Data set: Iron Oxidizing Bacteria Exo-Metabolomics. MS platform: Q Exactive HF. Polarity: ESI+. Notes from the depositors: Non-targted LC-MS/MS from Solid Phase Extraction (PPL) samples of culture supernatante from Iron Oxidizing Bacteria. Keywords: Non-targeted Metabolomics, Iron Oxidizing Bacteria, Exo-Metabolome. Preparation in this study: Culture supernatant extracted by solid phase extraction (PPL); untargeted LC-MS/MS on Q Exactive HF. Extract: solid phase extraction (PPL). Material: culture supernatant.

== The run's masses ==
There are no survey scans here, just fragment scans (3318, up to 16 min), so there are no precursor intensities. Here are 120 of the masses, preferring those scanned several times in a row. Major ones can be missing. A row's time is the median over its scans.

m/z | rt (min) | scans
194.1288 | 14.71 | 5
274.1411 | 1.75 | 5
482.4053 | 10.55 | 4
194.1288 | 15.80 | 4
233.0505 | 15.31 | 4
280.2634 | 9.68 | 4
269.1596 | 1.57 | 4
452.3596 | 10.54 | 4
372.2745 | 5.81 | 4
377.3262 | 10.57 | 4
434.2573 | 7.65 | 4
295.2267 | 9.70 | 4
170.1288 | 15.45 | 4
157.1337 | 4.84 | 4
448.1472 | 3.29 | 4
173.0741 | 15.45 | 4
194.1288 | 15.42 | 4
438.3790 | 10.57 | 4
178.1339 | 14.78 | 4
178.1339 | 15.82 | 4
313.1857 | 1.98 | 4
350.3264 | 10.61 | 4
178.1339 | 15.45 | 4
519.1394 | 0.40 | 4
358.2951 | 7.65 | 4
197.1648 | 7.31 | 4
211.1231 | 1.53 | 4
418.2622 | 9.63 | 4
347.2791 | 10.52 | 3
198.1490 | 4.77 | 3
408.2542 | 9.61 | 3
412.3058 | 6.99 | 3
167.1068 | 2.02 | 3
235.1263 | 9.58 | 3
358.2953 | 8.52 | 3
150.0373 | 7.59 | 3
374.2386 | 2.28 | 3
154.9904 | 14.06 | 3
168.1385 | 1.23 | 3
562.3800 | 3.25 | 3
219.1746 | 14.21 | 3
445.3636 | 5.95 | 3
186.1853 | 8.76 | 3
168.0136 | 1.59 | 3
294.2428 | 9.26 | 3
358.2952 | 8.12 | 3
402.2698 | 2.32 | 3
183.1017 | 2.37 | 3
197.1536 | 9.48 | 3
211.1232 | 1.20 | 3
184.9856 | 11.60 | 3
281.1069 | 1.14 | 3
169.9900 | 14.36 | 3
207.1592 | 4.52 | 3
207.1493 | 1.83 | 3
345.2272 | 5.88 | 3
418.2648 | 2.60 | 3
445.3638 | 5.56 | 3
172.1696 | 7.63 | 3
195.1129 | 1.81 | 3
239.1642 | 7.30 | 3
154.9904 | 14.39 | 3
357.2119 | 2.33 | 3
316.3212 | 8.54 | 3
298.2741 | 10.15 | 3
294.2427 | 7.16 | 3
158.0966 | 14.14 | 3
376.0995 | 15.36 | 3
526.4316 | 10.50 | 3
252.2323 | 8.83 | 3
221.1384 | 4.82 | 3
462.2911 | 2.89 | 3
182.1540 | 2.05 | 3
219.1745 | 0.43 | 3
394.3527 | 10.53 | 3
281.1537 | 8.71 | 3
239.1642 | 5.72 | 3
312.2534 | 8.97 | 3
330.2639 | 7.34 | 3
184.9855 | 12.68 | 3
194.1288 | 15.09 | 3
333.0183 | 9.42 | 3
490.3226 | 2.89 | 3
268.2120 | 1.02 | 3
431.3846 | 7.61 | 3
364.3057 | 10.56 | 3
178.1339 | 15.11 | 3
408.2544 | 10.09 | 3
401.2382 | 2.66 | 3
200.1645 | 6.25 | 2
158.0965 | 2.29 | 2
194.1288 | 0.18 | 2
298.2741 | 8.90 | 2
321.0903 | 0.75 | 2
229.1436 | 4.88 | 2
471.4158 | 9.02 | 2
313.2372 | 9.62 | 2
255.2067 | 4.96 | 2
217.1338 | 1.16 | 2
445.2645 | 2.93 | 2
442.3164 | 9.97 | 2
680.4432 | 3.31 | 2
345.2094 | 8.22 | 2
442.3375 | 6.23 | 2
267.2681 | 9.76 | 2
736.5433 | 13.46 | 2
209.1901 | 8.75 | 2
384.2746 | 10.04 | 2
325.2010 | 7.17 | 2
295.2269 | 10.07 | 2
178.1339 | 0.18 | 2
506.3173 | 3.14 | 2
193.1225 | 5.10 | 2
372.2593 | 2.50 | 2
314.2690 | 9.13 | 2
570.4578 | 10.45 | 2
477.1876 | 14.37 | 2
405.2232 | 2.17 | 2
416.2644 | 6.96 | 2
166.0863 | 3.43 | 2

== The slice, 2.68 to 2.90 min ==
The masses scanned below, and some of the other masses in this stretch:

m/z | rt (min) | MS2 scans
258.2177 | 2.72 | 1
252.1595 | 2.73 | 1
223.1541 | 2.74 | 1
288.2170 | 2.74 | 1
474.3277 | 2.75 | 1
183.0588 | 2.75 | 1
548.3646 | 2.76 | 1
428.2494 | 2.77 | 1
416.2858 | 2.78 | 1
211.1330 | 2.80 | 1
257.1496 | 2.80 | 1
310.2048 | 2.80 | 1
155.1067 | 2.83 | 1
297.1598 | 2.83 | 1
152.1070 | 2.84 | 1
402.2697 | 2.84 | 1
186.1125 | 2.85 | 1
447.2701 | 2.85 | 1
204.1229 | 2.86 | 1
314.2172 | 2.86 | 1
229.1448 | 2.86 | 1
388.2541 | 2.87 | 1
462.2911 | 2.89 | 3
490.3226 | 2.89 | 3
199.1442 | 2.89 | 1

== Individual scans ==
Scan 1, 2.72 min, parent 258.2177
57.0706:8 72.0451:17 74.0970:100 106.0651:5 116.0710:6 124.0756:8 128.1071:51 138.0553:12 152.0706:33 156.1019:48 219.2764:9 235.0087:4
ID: Ranked ion formulas (unconfirmed): C13H28N3O2+ 0.76. If right, neutral C13H27N3O2, [M+H]+. Assuming C13H28N3O2+: fragments: 156.1019 C8H14NO2+, 138.0553 C7H8NO2+, 128.1071 C7H14NO+, 124.0756 C7H10NO+, 116.0710 C5H10NO2+, 106.0651 C7H8N+, 74.0970 C4H12N+, 72.0451 C3H6NO+, 57.0706 C4H9+. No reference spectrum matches.

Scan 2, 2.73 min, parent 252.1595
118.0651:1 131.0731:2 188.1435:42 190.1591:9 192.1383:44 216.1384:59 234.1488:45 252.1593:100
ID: C14H22NO3+; most likely C14H21NO3 as [M+H]+. No structure assigned.
Annotated peaks: 252.1593 precursor; 234.1488 C14H20NO2+; 216.1384 C14H18NO+; 192.1383 C12H18NO+; 190.1591 C13H20N+; 188.1435 C13H18N+

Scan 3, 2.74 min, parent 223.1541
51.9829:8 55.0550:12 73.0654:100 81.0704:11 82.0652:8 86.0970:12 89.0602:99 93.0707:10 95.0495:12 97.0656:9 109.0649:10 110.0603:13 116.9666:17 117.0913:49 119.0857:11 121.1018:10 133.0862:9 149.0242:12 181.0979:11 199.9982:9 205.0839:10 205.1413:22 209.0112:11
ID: Formula C10H22O5 ([M+H]+), rings plus double bonds: 0. No structure assigned.
Annotated peaks: 133.0862 C6H13O3+; 121.1018 C9H13+; 119.0857 C9H11+; 117.0913 C6H13O2+; 109.0649 C7H9O+; 97.0656 C6H9O+; 95.0495 C6H7O+; 93.0707 C7H9+; 89.0602 C4H9O2+; 81.0704 C6H9+; 73.0654 C4H9O+; 55.0550 C4H7+

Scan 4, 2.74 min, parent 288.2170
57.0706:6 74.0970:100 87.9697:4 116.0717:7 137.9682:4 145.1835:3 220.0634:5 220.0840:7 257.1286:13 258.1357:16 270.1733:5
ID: Fragments with one fitting formula: 74.0970 C4H12N+. Ranked ion formulas (unconfirmed): C15H30NO4+ 0.20. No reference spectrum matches.

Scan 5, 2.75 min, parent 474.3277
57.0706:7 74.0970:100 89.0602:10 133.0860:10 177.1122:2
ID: Fragments with one fitting formula: 133.0860 C6H13O3+, 89.0602 C4H9O2+, 74.0970 C4H12N+. No formula scored well. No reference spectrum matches.

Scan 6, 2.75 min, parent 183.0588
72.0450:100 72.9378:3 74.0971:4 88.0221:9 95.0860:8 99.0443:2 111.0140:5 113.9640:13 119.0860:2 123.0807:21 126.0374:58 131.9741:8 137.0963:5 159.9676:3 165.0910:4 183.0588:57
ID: Ranked ion formulas (unconfirmed): C8H11N2OS+ 0.72. If right, neutral C8H10N2OS, [M+H]+. Assuming C8H11N2OS+: assigned ions: 126.0374 C6H8NS+, 123.0807 C8H11O+, 95.0860 C7H11+, 88.0221 C3H6NS+, 72.0450 C3H6NO+. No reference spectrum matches.

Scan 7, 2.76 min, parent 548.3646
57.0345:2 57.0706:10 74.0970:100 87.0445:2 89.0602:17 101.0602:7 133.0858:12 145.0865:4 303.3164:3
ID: Ion formula probably C24H54NO12+. This spectrum alone may not be enough to confirm it.
Annotated peaks: 133.0858 C6H13O3+; 101.0602 C5H9O2+; 89.0602 C4H9O2+; 57.0706 C4H9+

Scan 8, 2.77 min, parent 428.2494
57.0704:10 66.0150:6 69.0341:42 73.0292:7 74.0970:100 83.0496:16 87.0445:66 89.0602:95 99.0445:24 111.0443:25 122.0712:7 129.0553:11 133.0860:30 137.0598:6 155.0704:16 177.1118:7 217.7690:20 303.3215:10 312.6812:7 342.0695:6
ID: Ranked ion formulas (unconfirmed): C18H38NO10+ 0.74. Assuming C18H38NO10+: assigned product ions: 177.1118 C8H17O4+, 155.0704 C8H11O3+, 137.0598 C8H9O2+, 133.0860 C6H13O3+, 129.0553 C6H9O3+, 111.0443 C6H7O2+, 99.0445 C5H7O2+, 89.0602 C4H9O2+, 87.0445 C4H7O2+, 83.0496 C5H7O+, 73.0292 C3H5O2+, 69.0341 C4H5O+, 57.0704 C4H9+. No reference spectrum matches.

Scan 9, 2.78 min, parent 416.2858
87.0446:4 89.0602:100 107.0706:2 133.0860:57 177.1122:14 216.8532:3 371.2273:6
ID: C18H42NO9+; most likely C18H38O9 as [M+NH4]+. No structure assigned.
Ranked candidates for C18H38O9 [M+NH4]+: 3,6,9,12,15,18,21,24-octaoxahexacosan-1-ol, CCOCCOCCOCCOCCOCCOCCOCCOCCO, p=0.41; none of these, p=0.59
Annotated peaks: 177.1122 C8H17O4+; 133.0860 C6H13O3+; 89.0602 C4H9O2+

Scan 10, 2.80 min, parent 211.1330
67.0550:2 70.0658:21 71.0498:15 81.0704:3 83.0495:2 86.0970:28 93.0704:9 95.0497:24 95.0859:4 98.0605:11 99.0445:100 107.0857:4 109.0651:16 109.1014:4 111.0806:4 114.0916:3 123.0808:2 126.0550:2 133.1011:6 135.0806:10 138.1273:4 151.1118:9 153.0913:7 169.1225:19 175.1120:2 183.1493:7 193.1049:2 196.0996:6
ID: Losses from the precursor: C2H2O to 169.1225. Fragments with one fitting formula: 169.1225 C10H17O2+, 151.1118 C10H15O+, 135.0806 C9H11O+, 133.1011 C10H13+, 109.0651 C7H9O+, 99.0445 C5H7O2+, 95.0497 C6H7O+, 93.0704 C7H9+, 86.0970 C5H12N+, 71.0498 C4H7O+. No formula scored well. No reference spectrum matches.

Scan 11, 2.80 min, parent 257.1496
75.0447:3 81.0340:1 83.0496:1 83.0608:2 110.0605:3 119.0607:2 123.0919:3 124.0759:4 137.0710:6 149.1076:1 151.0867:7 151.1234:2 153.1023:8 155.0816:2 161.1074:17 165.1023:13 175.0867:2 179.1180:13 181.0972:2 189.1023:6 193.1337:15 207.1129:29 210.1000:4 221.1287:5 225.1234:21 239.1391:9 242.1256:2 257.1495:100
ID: C12H21N2O4+; most likely C12H20N2O4 as [M+H]+. No structure assigned.
Annotated peaks: 257.1495 precursor; 239.1391 C12H19N2O3+; 225.1234 C11H17N2O3+; 221.1287 C12H17N2O2+; 210.1000 C10H14N2O3+•; 207.1129 C11H15N2O2+; 193.1337 C11H17N2O+; 189.1023 C11H13N2O+; 181.0972 C9H13N2O2+; 179.1180 C10H15N2O+; 175.0867 C10H11N2O+; 165.1023 C9H13N2O+; 161.1074 C10H13N2+; 155.0816 C7H11N2O2+; 153.1023 C8H13N2O+; 151.1234 C9H15N2+; 151.0867 C8H11N2O+; 149.1076 C9H13N2+; 137.0710 C7H9N2O+; 124.0759 C7H10NO+; 123.0919 C7H11N2+; 119.0607 C7H7N2+; 110.0605 C6H8NO+; 83.0608 C4H7N2+; 83.0496 C5H7O+; 81.0340 C5H5O+; 75.0447 C3H7O2+

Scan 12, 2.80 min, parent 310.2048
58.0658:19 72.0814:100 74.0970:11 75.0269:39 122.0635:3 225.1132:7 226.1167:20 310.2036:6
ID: Ranked ion formulas (unconfirmed): C14H32NO4S+ 0.57. If right, neutral C14H31NO4S, [M+H]+. Assuming C14H32NO4S+: assigned ions: 75.0269 C3H7S+, 74.0970 C4H12N+, 72.0814 C4H10N+, 58.0658 C3H8N+. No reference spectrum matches.

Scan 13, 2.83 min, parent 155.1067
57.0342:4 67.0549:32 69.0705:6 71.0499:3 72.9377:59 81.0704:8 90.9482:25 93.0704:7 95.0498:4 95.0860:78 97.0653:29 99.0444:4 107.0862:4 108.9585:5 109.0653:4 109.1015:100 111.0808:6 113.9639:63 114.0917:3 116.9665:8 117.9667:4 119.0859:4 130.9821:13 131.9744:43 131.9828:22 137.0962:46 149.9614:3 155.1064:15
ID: Composition C9H15O2+; not identified further.
Ranked candidates: 5-pentyl-3H-furan-2-one, CCCCCC1=CCC(=O)O1 as [M+H]+, p=0.09; 4-oxononanoic acid, CCCCCC(=O)CCC(=O)O as [M+H-H2O]+, p=0.06; none of these, p=0.85
Annotated peaks: 155.1064 precursor; 137.0962 C9H13O+; 111.0808 C7H11O+; 109.1015 C8H13+; 109.0653 C7H9O+; 99.0444 C5H7O2+; 97.0653 C6H9O+; 95.0860 C7H11+; 93.0704 C7H9+; 81.0704 C6H9+; 69.0705 C5H9+; 67.0549 C5H7+; 57.0342 C3H5O+

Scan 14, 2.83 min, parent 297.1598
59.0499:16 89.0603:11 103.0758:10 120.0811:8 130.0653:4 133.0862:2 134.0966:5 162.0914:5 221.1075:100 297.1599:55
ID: C18H21N2O2+; most likely C18H20N2O2 as [M+H]+. No structure assigned.
Annotated peaks: 297.1599 precursor; 221.1075 C15H13N2+; 162.0914 C10H12NO+; 134.0966 C9H12N+; 130.0653 C9H8N+; 120.0811 C8H10N+; 103.0758 C5H11O2+; 59.0499 C3H7O+

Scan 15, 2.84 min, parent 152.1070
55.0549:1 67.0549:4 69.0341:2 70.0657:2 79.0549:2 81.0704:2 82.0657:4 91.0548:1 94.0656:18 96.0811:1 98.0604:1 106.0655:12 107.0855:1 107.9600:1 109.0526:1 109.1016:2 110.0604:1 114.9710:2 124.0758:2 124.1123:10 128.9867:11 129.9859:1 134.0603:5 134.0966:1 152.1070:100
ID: Composition C9H14NO+; not identified further.
Annotated peaks: 152.1070 precursor; 134.0966 C9H12N+; 124.1123 C8H14N+; 124.0758 C7H10NO+; 110.0604 C6H8NO+; 109.1016 C8H13+; 107.0855 C8H11+; 106.0655 C7H8N+; 96.0811 C6H10N+; 94.0656 C6H8N+; 82.0657 C5H8N+; 81.0704 C6H9+; 79.0549 C6H7+; 70.0657 C4H8N+; 69.0341 C4H5O+; 67.0549 C5H7+; 55.0549 C4H7+

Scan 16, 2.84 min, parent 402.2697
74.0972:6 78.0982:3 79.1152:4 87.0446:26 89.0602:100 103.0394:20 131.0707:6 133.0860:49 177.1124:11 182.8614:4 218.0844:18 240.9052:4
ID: C17H40NO9+; most likely C17H36O9 as [M+NH4]+. No structure assigned. Likely class: Organooxygen compounds.
Ranked candidates for C17H36O9 [M+NH4]+: COCCOCCOCCOCCOCCOCCOCCOCCO, p=0.23; OCCOCCOCCOCCCOCCOCCOCCOCCO (in silico), p=0.06; OCCOCCOCCCOCCOCCOCCOCCOCCO (in silico), p=0.03; none of these, p=0.68
Annotated peaks: 177.1124 C8H17O4+; 133.0860 C6H13O3+; 131.0707 C6H11O3+; 103.0394 C4H7O3+; 89.0602 C4H9O2+; 87.0446 C4H7O2+

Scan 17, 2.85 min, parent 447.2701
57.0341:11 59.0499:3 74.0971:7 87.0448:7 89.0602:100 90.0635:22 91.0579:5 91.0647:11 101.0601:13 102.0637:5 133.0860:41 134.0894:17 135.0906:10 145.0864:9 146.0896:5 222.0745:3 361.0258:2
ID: Fragments with one fitting formula: 145.0864 C7H13O3+, 133.0860 C6H13O3+, 101.0601 C5H9O2+, 89.0602 C4H9O2+, 87.0448 C4H7O2+, 74.0971 C4H12N+, 57.0341 C3H5O+. Ranked ion formulas (unconfirmed): C21H39N2O8+ 0.32. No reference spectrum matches.

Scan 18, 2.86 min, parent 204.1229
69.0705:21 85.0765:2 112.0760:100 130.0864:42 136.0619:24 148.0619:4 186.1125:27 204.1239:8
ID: Composition C9H18NO4+; not identified further.
Annotated peaks: 204.1239 precursor; 186.1125 C9H16NO3+; 148.0619 C5H10NO4+; 130.0864 C6H12NO2+; 112.0760 C6H10NO+; 69.0705 C5H9+

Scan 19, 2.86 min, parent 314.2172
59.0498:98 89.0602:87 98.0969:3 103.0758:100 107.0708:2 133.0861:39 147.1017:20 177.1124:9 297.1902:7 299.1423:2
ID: [M+NH4]+ of C13H28O7, probably hexaethylene glycol monomethyl ether, COCCOCCOCCOCCOCCOCCO. Likely class: Organooxygen compounds.
Ranked candidates for C13H28O7 [M+NH4]+: hexaethylene glycol monomethyl ether, COCCOCCOCCOCCOCCOCCO, p=0.78; none of these, p=0.22
Annotated peaks: 147.1017 C7H15O3+ (piece *CCOCCOCCOC); 133.0861 C6H13O3+; 103.0758 C5H11O2+ (piece *CCOCCOC); 89.0602 C4H9O2+; 59.0498 C3H7O+

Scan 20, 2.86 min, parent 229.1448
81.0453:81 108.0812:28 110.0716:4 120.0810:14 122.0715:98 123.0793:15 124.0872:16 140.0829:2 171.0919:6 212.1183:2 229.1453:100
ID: C13H17N4+; most likely C13H16N4 as [M+H]+. No structure assigned.
Ranked candidates for C13H16N4 [M+H]+: Cc1ncc(CN(C)c2ccccc2)c(N)n1 (in silico), p=0.08; 2-methyl-5-[(2-methylanilino)methyl]pyrimidin-4-amine, Cc1ncc(CNc2ccccc2C)c(N)n1, p=0.03; none of these, p=0.89
Annotated peaks: 229.1453 precursor; 171.0919 C11H11N2+; 124.0872 C6H10N3+; 123.0793 C6H9N3+•; 122.0715 C6H8N3+; 120.0810 C8H10N+; 110.0716 C5H8N3+; 108.0812 C7H10N+; 81.0453 C4H5N2+

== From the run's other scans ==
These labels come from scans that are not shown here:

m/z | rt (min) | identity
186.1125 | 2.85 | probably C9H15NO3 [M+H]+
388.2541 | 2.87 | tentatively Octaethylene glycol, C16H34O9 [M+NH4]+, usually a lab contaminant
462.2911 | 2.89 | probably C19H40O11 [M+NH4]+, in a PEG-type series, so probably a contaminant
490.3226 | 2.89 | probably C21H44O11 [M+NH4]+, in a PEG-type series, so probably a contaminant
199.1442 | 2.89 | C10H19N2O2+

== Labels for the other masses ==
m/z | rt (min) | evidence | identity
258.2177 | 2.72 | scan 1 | unassigned
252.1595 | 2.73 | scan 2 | probably C14H21NO3 [M+H]+
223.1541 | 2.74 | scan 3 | probably C10H22O5 [M+H]+
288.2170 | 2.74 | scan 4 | unassigned
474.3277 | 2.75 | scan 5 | unassigned
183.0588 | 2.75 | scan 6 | unassigned
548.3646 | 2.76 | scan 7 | tentatively C24H54NO12+, in a PEG-type series, so probably a contaminant
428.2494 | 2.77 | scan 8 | unassigned
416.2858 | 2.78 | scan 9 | probably C18H38O9 [M+NH4]+, in a PEG-type series, so probably a contaminant
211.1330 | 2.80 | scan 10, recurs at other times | unassigned (perhaps background, or a peak's tail)
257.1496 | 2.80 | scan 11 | probably C12H20N2O4 [M+H]+
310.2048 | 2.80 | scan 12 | unassigned
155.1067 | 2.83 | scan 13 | C9H15O2+
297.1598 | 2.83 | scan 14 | probably C18H20N2O2 [M+H]+
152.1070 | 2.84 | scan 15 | C9H14NO+
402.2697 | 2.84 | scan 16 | probably C17H36O9 [M+NH4]+
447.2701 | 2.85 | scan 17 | unassigned
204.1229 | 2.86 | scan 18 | C9H18NO4+
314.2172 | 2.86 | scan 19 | likely hexaethylene glycol monomethyl ether, C13H28O7 [M+NH4]+, usually a lab contaminant
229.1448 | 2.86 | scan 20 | probably C13H16N4 [M+H]+